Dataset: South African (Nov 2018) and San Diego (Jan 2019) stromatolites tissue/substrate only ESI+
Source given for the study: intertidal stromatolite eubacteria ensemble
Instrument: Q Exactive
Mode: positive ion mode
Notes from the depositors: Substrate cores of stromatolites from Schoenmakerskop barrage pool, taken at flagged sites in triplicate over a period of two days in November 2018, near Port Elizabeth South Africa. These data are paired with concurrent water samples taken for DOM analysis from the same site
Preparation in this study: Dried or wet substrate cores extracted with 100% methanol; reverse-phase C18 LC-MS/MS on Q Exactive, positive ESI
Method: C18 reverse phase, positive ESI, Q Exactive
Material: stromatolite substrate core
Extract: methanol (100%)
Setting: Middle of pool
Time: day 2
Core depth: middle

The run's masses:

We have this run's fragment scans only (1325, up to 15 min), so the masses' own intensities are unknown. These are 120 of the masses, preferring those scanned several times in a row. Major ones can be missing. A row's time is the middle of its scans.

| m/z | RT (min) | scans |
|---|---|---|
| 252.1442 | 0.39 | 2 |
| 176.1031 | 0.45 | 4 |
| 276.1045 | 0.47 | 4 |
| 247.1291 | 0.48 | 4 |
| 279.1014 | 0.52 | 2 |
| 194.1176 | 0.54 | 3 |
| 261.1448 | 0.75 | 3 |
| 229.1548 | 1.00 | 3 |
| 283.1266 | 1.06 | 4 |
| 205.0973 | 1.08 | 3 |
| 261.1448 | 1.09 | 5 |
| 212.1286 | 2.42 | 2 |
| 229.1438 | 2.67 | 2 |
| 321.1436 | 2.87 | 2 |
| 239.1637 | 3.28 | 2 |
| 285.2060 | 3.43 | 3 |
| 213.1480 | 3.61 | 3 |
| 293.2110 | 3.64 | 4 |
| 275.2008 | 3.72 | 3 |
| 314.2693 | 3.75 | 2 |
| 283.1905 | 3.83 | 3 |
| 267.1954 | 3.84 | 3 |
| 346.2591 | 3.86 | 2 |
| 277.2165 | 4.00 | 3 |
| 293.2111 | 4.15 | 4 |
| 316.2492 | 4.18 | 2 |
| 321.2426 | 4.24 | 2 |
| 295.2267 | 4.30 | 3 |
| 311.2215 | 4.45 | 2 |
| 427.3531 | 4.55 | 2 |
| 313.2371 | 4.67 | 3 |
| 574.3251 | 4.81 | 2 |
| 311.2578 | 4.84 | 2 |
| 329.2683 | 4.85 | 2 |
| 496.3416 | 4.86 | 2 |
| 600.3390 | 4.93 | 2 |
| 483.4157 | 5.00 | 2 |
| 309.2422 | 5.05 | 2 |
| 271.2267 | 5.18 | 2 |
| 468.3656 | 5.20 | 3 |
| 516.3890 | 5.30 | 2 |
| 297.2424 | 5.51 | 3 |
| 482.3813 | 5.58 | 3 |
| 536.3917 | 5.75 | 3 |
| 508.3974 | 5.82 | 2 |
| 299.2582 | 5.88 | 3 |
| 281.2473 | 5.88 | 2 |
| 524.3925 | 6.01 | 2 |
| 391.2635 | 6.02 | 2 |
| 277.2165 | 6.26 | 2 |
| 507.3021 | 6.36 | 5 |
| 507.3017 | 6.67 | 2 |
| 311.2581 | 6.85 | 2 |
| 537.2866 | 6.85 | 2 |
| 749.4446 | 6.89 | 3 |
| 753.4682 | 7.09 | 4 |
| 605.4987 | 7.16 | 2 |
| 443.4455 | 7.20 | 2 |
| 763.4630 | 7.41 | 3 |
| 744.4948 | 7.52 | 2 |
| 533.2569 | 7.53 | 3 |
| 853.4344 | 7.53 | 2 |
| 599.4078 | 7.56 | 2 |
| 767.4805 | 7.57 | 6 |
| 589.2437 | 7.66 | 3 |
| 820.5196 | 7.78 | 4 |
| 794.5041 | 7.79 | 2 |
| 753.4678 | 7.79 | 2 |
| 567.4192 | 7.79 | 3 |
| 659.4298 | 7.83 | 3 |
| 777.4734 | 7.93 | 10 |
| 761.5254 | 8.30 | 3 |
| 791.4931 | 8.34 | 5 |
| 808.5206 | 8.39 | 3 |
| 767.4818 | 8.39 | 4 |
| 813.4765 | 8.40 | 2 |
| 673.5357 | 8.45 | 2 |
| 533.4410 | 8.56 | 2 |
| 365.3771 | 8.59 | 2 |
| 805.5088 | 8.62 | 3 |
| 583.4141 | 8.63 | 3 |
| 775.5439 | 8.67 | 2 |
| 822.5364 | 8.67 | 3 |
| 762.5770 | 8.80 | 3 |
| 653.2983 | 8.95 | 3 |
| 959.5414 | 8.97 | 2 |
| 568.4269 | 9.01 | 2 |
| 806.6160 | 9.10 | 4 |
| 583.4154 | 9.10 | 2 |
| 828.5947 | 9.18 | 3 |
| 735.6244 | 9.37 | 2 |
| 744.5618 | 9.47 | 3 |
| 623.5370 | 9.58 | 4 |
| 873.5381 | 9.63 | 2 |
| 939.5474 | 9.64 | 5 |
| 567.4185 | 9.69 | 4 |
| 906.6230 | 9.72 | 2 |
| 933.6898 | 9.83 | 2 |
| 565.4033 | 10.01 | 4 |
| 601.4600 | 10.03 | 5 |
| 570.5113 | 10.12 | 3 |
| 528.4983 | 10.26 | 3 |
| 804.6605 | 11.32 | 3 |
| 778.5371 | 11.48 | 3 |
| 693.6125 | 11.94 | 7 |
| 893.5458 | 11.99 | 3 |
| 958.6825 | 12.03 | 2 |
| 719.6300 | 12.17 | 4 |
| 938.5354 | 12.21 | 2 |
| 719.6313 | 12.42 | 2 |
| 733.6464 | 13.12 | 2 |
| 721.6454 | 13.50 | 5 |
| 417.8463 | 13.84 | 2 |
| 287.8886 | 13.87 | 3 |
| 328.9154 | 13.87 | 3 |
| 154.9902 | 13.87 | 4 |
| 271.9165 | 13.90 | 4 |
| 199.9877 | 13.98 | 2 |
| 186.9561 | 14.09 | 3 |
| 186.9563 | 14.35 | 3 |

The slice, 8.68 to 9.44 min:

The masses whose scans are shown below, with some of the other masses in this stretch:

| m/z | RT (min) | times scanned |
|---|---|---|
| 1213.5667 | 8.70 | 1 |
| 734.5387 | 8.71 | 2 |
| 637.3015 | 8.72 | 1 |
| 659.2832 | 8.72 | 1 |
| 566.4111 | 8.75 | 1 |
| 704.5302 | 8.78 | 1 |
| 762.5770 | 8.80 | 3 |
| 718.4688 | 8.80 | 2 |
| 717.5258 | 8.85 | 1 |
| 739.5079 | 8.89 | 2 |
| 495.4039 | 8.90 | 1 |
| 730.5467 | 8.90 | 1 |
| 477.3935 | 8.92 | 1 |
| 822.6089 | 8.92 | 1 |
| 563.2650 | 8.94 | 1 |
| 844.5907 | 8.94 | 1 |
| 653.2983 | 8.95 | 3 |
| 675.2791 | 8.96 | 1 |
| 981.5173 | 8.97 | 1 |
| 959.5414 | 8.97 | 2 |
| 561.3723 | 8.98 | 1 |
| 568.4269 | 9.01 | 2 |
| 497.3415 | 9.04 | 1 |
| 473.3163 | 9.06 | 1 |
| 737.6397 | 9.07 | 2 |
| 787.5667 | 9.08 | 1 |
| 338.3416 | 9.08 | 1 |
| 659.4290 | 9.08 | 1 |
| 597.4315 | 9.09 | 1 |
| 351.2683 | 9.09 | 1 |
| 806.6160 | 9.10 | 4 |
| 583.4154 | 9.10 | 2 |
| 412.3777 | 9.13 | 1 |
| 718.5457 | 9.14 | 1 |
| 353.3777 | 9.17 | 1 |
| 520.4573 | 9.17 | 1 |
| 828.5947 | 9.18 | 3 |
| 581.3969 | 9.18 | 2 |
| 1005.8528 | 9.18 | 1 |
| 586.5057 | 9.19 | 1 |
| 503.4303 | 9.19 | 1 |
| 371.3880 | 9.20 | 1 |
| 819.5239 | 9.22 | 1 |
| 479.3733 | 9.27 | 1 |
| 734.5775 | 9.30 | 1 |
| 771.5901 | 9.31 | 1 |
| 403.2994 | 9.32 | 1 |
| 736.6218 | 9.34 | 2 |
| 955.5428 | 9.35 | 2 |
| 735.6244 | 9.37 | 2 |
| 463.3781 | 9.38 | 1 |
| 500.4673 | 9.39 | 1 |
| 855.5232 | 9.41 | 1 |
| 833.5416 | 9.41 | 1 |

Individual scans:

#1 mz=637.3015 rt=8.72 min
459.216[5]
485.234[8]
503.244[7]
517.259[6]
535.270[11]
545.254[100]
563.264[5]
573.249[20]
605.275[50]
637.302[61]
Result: Likely formula C37H40N4O6 ([M+H]+, ion C37H41N4O6+). Likely class: Tetrapyrroles and derivatives.
Possible structures for C37H40N4O6 [M+H]+ (probability): C=Cc1c(C)c2cc3nc(c(CC(=O)OC)c4nc(cc5[nH]c(cc1[nH]2)c(C)c5CC)C(C)=C4C(=O)OC)C(=CCC(=O)OC)C3C, p=26%; C=Cc1c(C)c2cc3nc(c(CCC(=O)OC)c4nc(cc5[nH]c(cc1[nH]2)c(C)c5CC)C(C)=C4C(=O)OC)C(CCC(=O)O)=C3C, p=3%; not listed, p=71%

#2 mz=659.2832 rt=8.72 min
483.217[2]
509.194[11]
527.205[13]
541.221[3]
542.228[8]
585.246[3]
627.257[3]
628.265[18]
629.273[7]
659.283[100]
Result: Comes out with scan 1, and the two masses fit one molecule, C37H40N4O6, as [M+H]+ there and [M+Na]+ here. So this ion is probably C37H40N4NaO6+.
Possible structures for C37H40N4O6 [M+Na]+ (probability): C=CC1=C(C)C2=CC3=NC(=C(CC(=O)OC)C4=NC(=CC5=NC(=CC1=N2)C(C)=C5CC)C(C)=C4C(=O)OC)C(CCC(=O)OC)C3C, p=19%; C=Cc1c2[nH]c(c1C)C=C1NC(=C3c4[nH]c(c(C)c4C(=O)C3C(=O)OC)C=c3[nH]c(c(C=O)c3CC)=C2)C(CCC(=O)OCC)C1C, p=19%; not listed, p=62%

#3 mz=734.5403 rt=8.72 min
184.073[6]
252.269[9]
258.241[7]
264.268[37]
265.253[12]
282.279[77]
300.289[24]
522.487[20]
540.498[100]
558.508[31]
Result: Likely formula C39H75NO11 ([M+H]+, ion C39H76NO11+).
Possible structures for C39H75NO11 [M+H]+ (probability): CCCCCCCCCCCCCCC(O)C(O)C(COC1OC(C(=O)O)C(O)C(O)C1O)NC(=O)C(O)CCCCCCCCCCCCC (in silico), p=19%; not listed, p=81%

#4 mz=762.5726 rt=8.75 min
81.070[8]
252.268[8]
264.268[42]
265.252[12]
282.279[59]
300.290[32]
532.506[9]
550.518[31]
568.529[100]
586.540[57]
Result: Precursor loses C6H8O6 to 586.540. Best ion formula, uncertain: C41H80NO11+.

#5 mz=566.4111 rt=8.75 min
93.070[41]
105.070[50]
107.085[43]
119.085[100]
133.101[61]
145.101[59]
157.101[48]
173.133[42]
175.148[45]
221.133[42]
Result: Fragments with one fitting formula: 157.101 C12H13+, 145.101 C11H13+, 133.101 C10H13+, 119.085 C9H11+, 105.070 C8H9+. Formula candidates: C38H52N3O+ 0.16. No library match.

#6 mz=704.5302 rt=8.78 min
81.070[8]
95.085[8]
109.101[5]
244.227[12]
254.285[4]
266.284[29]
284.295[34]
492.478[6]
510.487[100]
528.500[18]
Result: Precursor loses C6H8O6 to 528.500. [M+H]+ of C38H73NO10; a weak lead is Alpha-Galactouronosylceramide II, CCCCCCCCCCCCCCCC(O)C(COC1OC(C(=O)O)C(O)C(O)C1O)NC(=O)C(O)CCCCCCCCCCCC or something close to it. Likely class: Sphingolipids.

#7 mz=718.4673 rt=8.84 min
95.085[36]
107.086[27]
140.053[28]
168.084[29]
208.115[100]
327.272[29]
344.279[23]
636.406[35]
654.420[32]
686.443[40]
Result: Precursor loses CH4O to 686.443. Best ion formula, uncertain: C37H69NO10P+. Another ion of the same compound would help confirm this.

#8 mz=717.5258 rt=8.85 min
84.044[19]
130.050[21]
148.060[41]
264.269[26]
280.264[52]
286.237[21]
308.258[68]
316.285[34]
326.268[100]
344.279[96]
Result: Fragments with one fitting formula: 130.050 C5H8NO3+, 84.044 C4H6NO+. Commonly read as 84.044 (glutamate or glutamine fragment), though other structures fit. Formula candidates: C38H73N2O10+ 0.12. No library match.

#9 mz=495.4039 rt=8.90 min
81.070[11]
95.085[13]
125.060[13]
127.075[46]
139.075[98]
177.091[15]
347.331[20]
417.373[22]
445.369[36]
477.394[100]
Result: Composition C30H55O5+; not identified further.

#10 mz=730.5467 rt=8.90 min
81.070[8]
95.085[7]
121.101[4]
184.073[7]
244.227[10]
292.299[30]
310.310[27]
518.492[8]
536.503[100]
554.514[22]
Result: Likely formula C40H75NO10 ([M+H]+, ion C40H76NO10+).
Possible structures for C40H75NO10 [M+H]+ (probability): CCCCCCC=CCCCCCCCCCC(O)C(COC1OC(C(=O)O)C(O)C(O)C1O)NC(=O)C(O)CCCCCCCCCCCC, p=45%; not listed, p=55%

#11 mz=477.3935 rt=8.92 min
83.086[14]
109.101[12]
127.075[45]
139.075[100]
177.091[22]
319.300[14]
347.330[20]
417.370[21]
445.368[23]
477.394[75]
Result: Composition C30H53O4+; not identified further.

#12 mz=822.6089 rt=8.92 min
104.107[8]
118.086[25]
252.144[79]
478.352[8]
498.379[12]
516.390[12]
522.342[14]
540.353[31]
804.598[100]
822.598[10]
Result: Precursor loses H2O to 804.598. Fragments with one fitting formula: 118.086 C5H12NO2+, 104.107 C5H14NO+. No confident formula. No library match.

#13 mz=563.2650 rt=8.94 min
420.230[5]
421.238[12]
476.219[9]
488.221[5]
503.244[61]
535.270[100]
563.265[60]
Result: Precursor loses CO to 535.270, C2H4O2 to 503.244. Best ion formula, uncertain: C34H35N4O4+. Likely class: Tetrapyrroles and derivatives.
Possible structures for C34H34N4O4 [M+H]+ (probability): C=CC1=C(C)c2cc3[nH]c(cc4nc(cc5[nH]c(cc1n2)c(C)c5CCC(=O)O)C(CCOC=O)=C4C)c(C)c3C=C, p=20%; not listed, p=80%

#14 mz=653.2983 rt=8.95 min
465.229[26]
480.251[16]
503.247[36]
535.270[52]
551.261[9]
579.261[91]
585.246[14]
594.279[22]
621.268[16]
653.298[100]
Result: Likely formula C37H40N4O7 ([M+H]+, ion C37H41N4O7+). Likely class: Tetrapyrroles and derivatives.
Possible structures for C37H40N4O7 [M+H]+ (probability): C=Cc1c(C)c2cc3nc(c4c5nc(cc6[nH]c(cc1[nH]2)c(C)c6CC)C(C)=C5C(=O)OC4(OC)C(=O)OC)C(CCC(=O)OC)C3C, p=26%; C=Cc1c2[nH]c(c1C)C=C1N=C(C(=C(O)C(=O)OC)C3=NC(=CC4=NC(=C2)C(C)=C4CC)C(C)=C3C(=O)OC)C(CCC(=O)OC)C1C, p=24%; CCC1=C(C=O)c2cc3[nH]c(cc4nc(c5c6[nH]c(cc1n2)c(C)c6C(=O)C5(OC)C(=O)OC)C(CCC(=O)OC)C4C)c(C)c3CC (in silico), p=3%; not listed, p=47%

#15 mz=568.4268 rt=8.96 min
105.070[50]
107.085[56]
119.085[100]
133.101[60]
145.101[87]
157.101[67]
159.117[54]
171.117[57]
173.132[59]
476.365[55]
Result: Fragments with one fitting formula: 173.132 C13H17+, 157.101 C12H13+, 145.101 C11H13+, 133.101 C10H13+, 119.085 C9H11+. Formula candidates: C38H54N3O+ 0.16. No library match.

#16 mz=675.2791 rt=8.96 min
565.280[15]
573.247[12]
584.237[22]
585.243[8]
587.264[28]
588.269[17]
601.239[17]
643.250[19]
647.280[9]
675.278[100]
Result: Elutes with scan 14, and the two masses fit one molecule, C37H40N4O7, as [M+H]+ there and [M+Na]+ here. So this ion is probably C37H40N4NaO7+.
Possible structures for C37H40N4O7 [M+Na]+ (probability): C=Cc1c(C)c2cc3nc(c4c5nc(cc6[nH]c(cc1[nH]2)c(C)c6CC)C(C)=C5C(=O)OC4(OC)C(=O)OC)C(CCC(=O)OC)C3C, p=7%; C=Cc1c(C)c2cc3nc(c(C(=O)C(=O)OC)c4nc(cc5[nH]c(cc1[nH]2)c(C)c5CC)C(C)=C4C(=O)OC)C(CCC(=O)OC)C3C (in silico), p=4%; not listed, p=89%

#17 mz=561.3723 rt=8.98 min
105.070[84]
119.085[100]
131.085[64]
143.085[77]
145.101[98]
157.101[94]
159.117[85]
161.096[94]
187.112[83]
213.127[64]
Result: Best ion formula, uncertain: C40H49O2+. Likely class: Prenol lipids.

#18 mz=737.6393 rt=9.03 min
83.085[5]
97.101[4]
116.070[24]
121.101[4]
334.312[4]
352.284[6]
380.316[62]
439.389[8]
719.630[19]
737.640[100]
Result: Precursor loses H2O to 719.630. Fragments with one fitting formula: 121.101 C9H13+, 116.070 C5H10NO2+, 97.101 C7H13+, 83.085 C6H11+. Formula candidates: C44H85N2O6+ 0.63. Top candidate: [M+H]+ of C44H84N2O6. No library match.

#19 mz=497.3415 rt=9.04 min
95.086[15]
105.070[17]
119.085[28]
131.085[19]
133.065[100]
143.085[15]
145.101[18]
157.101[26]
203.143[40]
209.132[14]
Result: [M+H]+ of C35H44O2; a weak lead is CC(C=O)=CC=CC(C)=CC=CC(C)=CC=CC=C(C)C=CC=C(C)C=CC1=C(C)C(=O)CCC1(C)C or something close to it. Likely class: Prenol lipids.
Possible structures (probability): CC(C=O)=CC=CC(C)=CC=CC(C)=CC=CC=C(C)C=CC=C(C)C=CC1=C(C)C(=O)CCC1(C)C as [M+H]+, p=26%; CC(C=CC=C(C)C=CC(=O)C(C)(C)O)=CC=CC=C(C)C=CC=C(C)C=CC1=C(C)C(=O)CCC1(C)C as [M+H-H2O]+, p=5%; CC(=O)C=CC=CC(C)=CC=CC(C)=CC=CC=C(C)C=CC=C(C)C=CC1=C(C)C(=O)CCC1(C)C as [M+H]+ (in silico), p=5%; not listed, p=64%

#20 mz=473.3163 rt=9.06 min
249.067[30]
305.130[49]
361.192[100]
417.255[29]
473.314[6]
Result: Likely formula C29H45O3P ([M+H]+, ion C29H46O3P+). Likely class: Benzene and substituted derivatives.
Possible structures for C29H45O3P [M+H]+ (probability): CC(C)(C)c1ccc(OP(C)(=O)Oc2ccc(C(C)(C)C)cc2C(C)(C)C)c(C(C)(C)C)c1, p=25%; bis(2,4-ditert-butylphenyl) methyl phosphite, COP(Oc1ccc(C(C)(C)C)cc1C(C)(C)C)Oc1ccc(C(C)(C)C)cc1C(C)(C)C, p=14%; Cc1cc(C(C)(C)C)c(OP(O)Oc2ccc(C(C)(C)C)cc2C(C)(C)C)c(C(C)(C)C)c1, p=11%; not listed, p=50%

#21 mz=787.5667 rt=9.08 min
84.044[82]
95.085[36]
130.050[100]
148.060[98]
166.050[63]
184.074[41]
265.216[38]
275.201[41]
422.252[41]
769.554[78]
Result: Precursor loses H2O to 769.554. Fragments with one fitting formula: 130.050 C5H8NO3+, 95.085 C7H11+, 84.044 C4H6NO+. Commonly read as 84.044 (glutamate or glutamine fragment), though other structures fit. No confident formula. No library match.

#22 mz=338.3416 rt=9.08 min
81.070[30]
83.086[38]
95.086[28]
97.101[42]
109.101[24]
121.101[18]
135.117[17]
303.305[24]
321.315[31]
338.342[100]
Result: Precursor loses NH3 to 321.315, H2O + NH3 to 303.305. Likely formula C22H43NO ([M+H]+, ion C22H44NO+). Likely class: Fatty Acyls.

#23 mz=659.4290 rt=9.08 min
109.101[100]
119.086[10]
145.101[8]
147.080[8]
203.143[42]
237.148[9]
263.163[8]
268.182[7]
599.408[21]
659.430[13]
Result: Likely formula C42H58O6 ([M+H]+, ion C42H59O6+). Likely class: Prenol lipids.
Possible structures for C42H58O6 [M+H]+ (probability): Fucoxanthin, CC(=O)OC1CC(C)(C)C(=C=CC(C)=CC=CC(C)=CC=CC=C(C)C=CC=C(C)C(=O)CC23OC2(C)CC(O)CC3(C)C)C(C)(O)C1, p=8%; CC(=O)OC1CC(O)C(=C=C(C)C(C)=CC=CC(C)=CC=CC=C(C)C=CC=C(C)C(=O)CC23OC2(C)CC(O)CC3(C)C)C(C)(C)C1, p=4%; not listed, p=88%

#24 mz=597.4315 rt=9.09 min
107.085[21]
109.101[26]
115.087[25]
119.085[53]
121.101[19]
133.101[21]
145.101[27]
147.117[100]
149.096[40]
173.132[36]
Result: Best ion formula, uncertain: C41H57O3+.

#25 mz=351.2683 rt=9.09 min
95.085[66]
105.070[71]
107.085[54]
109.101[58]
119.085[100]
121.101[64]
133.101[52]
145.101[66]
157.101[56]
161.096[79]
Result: Composition C25H35O+; not identified further. Likely class: Prenol lipids.

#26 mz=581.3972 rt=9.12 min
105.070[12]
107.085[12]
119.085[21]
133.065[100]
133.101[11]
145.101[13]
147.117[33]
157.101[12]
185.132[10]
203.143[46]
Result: Composition C40H53O3+; not identified further. Likely class: Prenol lipids.

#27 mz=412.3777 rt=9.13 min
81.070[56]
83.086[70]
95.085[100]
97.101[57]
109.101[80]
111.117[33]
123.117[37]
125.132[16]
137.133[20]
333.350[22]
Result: Composition C25H50NO3+; not identified further. Likely class: Fatty Acyls.

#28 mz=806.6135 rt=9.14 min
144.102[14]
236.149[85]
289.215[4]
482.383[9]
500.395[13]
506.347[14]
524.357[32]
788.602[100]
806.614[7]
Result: Precursor loses H2O to 788.602. Fragments with one fitting formula: 144.102 C7H14NO2+. No confident formula. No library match.

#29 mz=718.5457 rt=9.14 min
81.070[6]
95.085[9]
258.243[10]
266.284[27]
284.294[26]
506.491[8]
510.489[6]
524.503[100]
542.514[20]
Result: Precursor loses C6H8O6 to 542.514. [M+H]+ of C39H75NO10; a weak lead is CCCCCCCCCCCCCCCC(O)C(COC1OC(C(=O)O)C(O)C(O)C1O)NC(=O)C(O)CCCCCCCCCCCCC or something close to it.

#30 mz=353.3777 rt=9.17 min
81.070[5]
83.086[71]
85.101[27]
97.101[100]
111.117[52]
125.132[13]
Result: Composition C24H49O+; not identified further. Likely class: Fatty Acyls.

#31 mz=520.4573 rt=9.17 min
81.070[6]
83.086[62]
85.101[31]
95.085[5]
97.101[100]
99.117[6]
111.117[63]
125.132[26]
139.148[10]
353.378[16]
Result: Likely formula C29H58O6 ([M+NH4]+, ion C29H62NO6+).

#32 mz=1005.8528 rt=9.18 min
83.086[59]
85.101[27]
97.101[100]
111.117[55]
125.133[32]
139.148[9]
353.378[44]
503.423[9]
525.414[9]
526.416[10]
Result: Comes out with scan 31, and the two masses fit one molecule, C29H58O6, as [M+NH4]+ there and [2M+H]+ here. The ion is then C58H117O12+.

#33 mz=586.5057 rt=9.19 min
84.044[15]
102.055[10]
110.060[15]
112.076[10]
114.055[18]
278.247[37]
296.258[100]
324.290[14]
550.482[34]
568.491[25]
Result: Precursor loses 2 H2O to 550.482. Tentatively the lipid Cer 34:1;O5 (C34H67NO6, [M+H]+).

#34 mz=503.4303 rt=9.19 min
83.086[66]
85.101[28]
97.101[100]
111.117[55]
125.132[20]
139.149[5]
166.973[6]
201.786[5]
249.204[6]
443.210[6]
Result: Comes out with scan 31, and together they fit one molecule, C29H58O6, as [M+NH4]+ there and [M+H]+ here. The ion is then C29H59O6+.

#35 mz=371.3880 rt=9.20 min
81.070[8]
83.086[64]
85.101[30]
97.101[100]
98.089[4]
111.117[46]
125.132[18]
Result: Likely formula C24H50O2 ([M+H]+, ion C24H51O2+). Likely class: Fatty Acyls.
Possible structures for C24H50O2 [M+H]+ (probability): tetracosane-1,14-diol, CCCCCCCCCCC(O)CCCCCCCCCCCCCO, p=12%; tetracosane-1,15-diol, CCCCCCCCCC(O)CCCCCCCCCCCCCCO, p=9%; tetracosane-1,12-diol, CCCCCCCCCCCCC(O)CCCCCCCCCCCO, p=8%; 1,24-Tetracosanediol, OCCCCCCCCCCCCCCCCCCCCCCCCO, p=5%; CCCCCCCCCCCC(O)CCCCCCCCCCCCO (in silico), p=4%; not listed, p=62%

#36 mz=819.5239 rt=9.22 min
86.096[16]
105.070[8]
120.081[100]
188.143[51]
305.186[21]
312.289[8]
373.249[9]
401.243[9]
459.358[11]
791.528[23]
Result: Precursor loses CO to 791.528. Likely formula C47H70N4O8 ([M+H]+, ion C47H71N4O8+).

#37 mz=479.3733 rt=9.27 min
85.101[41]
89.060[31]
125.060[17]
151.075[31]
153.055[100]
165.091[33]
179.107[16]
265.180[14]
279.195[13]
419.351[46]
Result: Likely formula C29H50O5 ([M+H]+, ion C29H51O5+).

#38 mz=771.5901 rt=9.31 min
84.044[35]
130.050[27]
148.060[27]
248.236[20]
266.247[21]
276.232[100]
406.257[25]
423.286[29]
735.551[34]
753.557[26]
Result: Fragments with one fitting formula: 130.050 C5H8NO3+, 84.044 C4H6NO+. Commonly read as 84.044 (glutamate or glutamine fragment), though other structures fit. No confident formula. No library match.

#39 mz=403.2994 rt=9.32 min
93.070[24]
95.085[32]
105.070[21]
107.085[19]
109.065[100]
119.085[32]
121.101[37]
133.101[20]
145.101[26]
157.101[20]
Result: Fragments with one fitting formula: 145.101 C11H13+, 121.101 C9H13+, 119.085 C9H11+, 109.065 C7H9O+, 95.085 C7H11+. Formula candidates: C29H39O+ 0.81; C21H43N2O3S+ 0.18. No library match.

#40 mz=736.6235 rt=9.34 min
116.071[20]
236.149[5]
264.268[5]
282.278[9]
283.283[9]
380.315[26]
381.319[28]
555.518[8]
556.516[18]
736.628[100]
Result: Fragments with one fitting formula: 116.071 C5H10NO2+. No confident formula. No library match.

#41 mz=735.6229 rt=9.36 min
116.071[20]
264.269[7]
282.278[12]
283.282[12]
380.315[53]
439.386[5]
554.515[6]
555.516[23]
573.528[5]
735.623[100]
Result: Fragments with one fitting formula: 116.071 C5H10NO2+. No confident formula. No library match.

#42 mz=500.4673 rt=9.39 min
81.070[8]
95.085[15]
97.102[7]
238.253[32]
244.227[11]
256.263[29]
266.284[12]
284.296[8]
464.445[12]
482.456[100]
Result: Precursor loses H2O to 482.456, 2 H2O to 464.445. Tentatively the lipid Cer 30:0;O3 (C30H61NO4, [M+H]+).

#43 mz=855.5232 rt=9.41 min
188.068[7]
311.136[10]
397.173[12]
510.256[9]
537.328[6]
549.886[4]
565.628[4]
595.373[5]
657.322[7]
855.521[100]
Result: Likely formula C48H72N4O8 ([M+Na]+, ion C48H72N4NaO8+). Another ion of the same compound would help confirm this.

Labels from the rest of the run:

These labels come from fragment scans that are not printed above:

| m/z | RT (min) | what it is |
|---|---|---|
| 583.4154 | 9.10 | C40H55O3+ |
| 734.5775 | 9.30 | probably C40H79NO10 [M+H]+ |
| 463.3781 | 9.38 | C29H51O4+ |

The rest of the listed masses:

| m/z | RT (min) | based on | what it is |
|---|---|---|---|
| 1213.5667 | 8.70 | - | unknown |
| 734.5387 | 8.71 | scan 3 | probably C39H75NO11 [M+H]+ |
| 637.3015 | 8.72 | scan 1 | probably C37H40N4O6 [M+H]+ |
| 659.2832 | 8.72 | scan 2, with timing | probably [M+Na]+ of the molecule that gives 637.3015 (C37H40N4O6) |
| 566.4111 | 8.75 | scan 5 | unknown |
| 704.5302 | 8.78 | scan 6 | tentatively Alpha-Galactouronosylceramide II or an isomer, C38H73NO10 [M+H]+ |
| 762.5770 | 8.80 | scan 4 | tentatively C41H80NO11+ |
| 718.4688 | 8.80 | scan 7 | tentatively C37H69NO10P+ |
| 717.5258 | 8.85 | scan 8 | unknown |
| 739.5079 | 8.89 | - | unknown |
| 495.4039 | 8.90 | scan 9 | C30H55O5+ |
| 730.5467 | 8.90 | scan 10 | probably C40H75NO10 [M+H]+ |
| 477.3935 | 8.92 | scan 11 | C30H53O4+ |
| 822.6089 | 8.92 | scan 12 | unknown |
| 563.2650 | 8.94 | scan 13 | tentatively C34H35N4O4+ |
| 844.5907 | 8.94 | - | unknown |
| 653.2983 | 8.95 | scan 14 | probably C37H40N4O7 [M+H]+ |
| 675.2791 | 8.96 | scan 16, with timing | probably [M+Na]+ of the molecule that gives 653.2983 (C37H40N4O7) |
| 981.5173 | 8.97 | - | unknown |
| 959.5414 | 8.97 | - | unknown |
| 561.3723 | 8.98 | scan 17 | tentatively C40H49O2+ |
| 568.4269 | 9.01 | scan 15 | unknown |
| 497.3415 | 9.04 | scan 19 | tentatively CC(C=O)=CC=CC(C)=CC=CC(C)=CC=CC=C(C)C=CC=C(C)C=CC1=C(C)C(=O)CCC1(C)C or an isomer, C35H44O2 [M+H]+ |
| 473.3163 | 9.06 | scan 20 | probably C29H45O3P [M+H]+ |
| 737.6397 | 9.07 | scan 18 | unknown |
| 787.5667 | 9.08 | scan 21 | unknown |
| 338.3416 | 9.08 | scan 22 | probably C22H43NO [M+H]+ |
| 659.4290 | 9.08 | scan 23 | probably C42H58O6 [M+H]+ |
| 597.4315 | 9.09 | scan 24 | tentatively C41H57O3+ |
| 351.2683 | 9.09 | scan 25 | C25H35O+ |
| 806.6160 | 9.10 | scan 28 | unknown |
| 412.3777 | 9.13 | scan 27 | C25H50NO3+ |
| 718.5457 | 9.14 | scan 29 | tentatively CCCCCCCCCCCCCCCC(O)C(COC1OC(C(=O)O)C(O)C(O)C1O)NC(=O)C(O)CCCCCCCCCCCCC or an isomer, C39H75NO10 [M+H]+ |
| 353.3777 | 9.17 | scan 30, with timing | probably [M+H-H2O]+ of the molecule that gives 371.3880 (C24H50O2) |
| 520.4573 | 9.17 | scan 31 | probably C29H58O6 [M+NH4]+ |
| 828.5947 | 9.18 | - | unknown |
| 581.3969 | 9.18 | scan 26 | C40H53O3+ |
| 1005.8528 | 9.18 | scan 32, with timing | probably [2M+H]+ of the molecule that gives 520.4573 (C29H58O6) |
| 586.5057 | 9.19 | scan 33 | tentatively Cer 34:1;O5, C34H67NO6 [M+H]+ |
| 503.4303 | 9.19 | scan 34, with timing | probably [M+H]+ of the molecule that gives 520.4573 (C29H58O6) |
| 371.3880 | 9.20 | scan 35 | probably C24H50O2 [M+H]+ |
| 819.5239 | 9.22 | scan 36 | probably C47H70N4O8 [M+H]+ |
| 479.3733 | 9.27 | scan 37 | probably C29H50O5 [M+H]+ |
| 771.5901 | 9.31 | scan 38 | unknown |
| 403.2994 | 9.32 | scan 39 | unknown |
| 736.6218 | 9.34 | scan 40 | unknown |
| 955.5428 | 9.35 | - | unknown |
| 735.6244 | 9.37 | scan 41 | unknown |
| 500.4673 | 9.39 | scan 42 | tentatively Cer 30:0;O3, C30H61NO4 [M+H]+ |
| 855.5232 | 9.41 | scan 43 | probably C48H72N4O8 [M+Na]+ |
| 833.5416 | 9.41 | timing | probably [M+H]+ of the molecule that gives 855.5232 (C48H72N4O8) |

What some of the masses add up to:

- At 8.72 min, 2 masses probably come from one molecule, C37H40N4O6: 637.3015 [M+H]+ and 659.2832 [M+Na]+.
- At 8.95 min, 2 masses probably come from one molecule, C37H40N4O7: 653.2983 [M+H]+ and 675.2791 [M+Na]+.
- At 9.17 min, 3 masses probably come from one molecule, C29H58O6: 520.4573 [M+NH4]+, 503.4303 [M+H]+ and 1005.8528 [2M+H]+.
- At 9.20 min, 2 masses probably come from one molecule, C24H50O2: 371.3880 [M+H]+ and 353.3777 [M+H-H2O]+.
- At 9.41 min, 2 masses probably come from one molecule, C48H72N4O8: 855.5232 [M+Na]+ and 833.5416 [M+H]+.